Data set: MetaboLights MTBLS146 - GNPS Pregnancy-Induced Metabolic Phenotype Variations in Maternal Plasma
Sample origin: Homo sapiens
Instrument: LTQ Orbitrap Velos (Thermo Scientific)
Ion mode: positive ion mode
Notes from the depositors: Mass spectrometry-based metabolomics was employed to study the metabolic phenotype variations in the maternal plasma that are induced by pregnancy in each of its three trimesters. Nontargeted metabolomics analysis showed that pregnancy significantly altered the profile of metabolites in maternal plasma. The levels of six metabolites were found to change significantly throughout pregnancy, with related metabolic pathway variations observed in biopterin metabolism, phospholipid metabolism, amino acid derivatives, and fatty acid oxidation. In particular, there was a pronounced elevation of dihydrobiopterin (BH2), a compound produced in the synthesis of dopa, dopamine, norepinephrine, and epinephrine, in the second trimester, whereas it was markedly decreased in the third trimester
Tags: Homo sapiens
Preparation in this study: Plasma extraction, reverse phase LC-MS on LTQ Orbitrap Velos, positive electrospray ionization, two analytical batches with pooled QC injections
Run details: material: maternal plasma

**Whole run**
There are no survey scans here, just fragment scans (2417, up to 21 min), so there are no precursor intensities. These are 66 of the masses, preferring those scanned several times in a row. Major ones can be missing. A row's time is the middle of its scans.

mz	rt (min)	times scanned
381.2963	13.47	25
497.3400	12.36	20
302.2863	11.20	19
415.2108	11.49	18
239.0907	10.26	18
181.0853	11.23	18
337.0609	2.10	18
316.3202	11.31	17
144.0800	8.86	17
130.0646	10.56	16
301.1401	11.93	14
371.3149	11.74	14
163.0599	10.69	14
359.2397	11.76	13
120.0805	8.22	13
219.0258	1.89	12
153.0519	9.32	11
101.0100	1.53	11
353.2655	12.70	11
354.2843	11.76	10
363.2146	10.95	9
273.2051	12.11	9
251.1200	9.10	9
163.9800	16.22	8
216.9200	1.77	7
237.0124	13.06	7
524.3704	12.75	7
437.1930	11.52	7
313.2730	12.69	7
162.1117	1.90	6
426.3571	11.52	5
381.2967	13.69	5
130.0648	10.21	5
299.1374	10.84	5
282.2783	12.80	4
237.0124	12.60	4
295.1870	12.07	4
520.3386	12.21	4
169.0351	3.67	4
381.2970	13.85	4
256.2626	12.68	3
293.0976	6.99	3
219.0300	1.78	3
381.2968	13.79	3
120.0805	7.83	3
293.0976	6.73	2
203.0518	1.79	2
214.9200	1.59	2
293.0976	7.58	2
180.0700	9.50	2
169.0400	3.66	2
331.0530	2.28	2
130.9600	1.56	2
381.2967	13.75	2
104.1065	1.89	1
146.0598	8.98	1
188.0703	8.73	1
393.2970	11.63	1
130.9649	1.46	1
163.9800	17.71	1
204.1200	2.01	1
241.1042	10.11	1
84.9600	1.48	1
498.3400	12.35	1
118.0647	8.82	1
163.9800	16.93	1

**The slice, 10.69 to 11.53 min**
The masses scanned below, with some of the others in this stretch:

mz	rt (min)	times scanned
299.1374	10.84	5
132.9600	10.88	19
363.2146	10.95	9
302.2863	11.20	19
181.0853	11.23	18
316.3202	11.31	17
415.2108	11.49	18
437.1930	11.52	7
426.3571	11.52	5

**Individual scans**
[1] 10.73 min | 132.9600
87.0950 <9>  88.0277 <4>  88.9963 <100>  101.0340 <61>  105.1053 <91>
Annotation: Likely inorganic or metal-containing ion. This scan alone may not settle the call.

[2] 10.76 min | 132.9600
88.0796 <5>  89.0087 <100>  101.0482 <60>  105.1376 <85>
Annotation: Likely inorganic or metal-containing ion. This scan alone may not settle the call.

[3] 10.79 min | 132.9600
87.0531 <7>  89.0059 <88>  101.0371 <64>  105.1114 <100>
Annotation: Likely inorganic or metal-containing ion. This scan alone may not settle the call.

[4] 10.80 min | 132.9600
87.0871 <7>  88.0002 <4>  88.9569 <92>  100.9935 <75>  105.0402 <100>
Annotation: Likely inorganic or metal-containing ion. This scan alone may not settle the call.

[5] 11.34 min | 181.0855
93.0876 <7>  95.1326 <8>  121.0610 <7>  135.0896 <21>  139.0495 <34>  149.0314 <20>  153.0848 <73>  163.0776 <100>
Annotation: Tentative composition C10H13O3+. This scan alone may not settle the call. Much of the strong signal is not assigned to this ion.

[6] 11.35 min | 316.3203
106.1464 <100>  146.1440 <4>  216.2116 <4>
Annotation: Tentative composition C19H42NO2+. This scan alone may not settle the call. Much of the strong signal is not assigned to this ion.

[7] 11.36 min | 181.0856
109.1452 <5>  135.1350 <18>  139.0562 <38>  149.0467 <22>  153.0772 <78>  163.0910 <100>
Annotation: Tentative composition C10H13O3+. This scan alone may not settle the call. Much of the strong signal is not assigned to this ion.

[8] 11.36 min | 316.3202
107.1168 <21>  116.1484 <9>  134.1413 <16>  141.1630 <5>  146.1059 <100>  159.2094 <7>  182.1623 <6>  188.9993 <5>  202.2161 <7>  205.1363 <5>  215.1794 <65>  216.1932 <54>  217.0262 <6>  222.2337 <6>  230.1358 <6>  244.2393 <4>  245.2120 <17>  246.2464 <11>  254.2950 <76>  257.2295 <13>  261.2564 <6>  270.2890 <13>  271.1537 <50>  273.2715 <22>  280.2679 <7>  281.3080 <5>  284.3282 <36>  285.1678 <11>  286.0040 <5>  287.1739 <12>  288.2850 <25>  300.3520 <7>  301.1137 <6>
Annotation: Tentative composition C19H42NO2+. This scan alone may not settle the call. Much of the strong signal is not assigned to this ion.

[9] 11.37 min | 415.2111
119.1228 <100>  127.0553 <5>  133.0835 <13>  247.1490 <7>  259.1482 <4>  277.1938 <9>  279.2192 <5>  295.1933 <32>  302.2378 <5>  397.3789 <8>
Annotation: Tentative composition C22H32NaO6+. This scan alone may not settle the call. Much of the strong signal is not assigned to this ion.

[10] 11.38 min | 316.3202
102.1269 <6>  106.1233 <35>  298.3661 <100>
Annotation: Tentative composition C19H42NO2+. This scan alone may not settle the call. Much of the strong signal is not assigned to this ion.

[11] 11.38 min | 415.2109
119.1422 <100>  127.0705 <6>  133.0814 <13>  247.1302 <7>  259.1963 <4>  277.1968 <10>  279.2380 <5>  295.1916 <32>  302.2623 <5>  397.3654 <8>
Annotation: Tentative composition C22H32NaO6+. This scan alone may not settle the call. Much of the strong signal is not assigned to this ion.

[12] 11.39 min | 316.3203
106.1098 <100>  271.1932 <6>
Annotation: Tentative composition C19H42NO2+. This scan alone may not settle the call. Much of the strong signal is not assigned to this ion.

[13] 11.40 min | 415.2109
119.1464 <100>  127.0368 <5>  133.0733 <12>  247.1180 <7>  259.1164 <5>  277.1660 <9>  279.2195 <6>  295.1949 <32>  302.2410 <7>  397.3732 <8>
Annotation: Tentative composition C22H32NaO6+. This scan alone may not settle the call. Much of the strong signal is not assigned to this ion.

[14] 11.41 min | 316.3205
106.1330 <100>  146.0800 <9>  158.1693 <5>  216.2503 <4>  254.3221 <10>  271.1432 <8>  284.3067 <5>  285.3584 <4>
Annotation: Tentative composition C19H42NO2+. This scan alone may not settle the call. Much of the strong signal is not assigned to this ion.

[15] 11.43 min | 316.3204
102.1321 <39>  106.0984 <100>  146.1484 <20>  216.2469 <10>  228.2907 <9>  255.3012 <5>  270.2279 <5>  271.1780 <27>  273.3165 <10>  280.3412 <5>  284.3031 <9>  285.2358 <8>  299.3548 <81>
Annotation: Tentative composition C19H42NO2+. This scan alone may not settle the call. Much of the strong signal is not assigned to this ion.

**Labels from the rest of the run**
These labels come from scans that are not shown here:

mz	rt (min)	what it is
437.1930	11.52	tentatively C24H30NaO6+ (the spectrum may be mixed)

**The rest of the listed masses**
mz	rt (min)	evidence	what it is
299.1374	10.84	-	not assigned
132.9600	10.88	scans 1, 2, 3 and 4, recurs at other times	probably an inorganic or metal-containing ion (perhaps background, or a peak's tail)
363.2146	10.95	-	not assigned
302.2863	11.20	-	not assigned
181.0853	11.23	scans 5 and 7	tentatively C10H13O3+ (the spectrum may be mixed)
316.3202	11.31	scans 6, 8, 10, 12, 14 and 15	tentatively C19H42NO2+ (the spectrum may be mixed)
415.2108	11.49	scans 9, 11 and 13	tentatively C22H32NaO6+ (the spectrum may be mixed)
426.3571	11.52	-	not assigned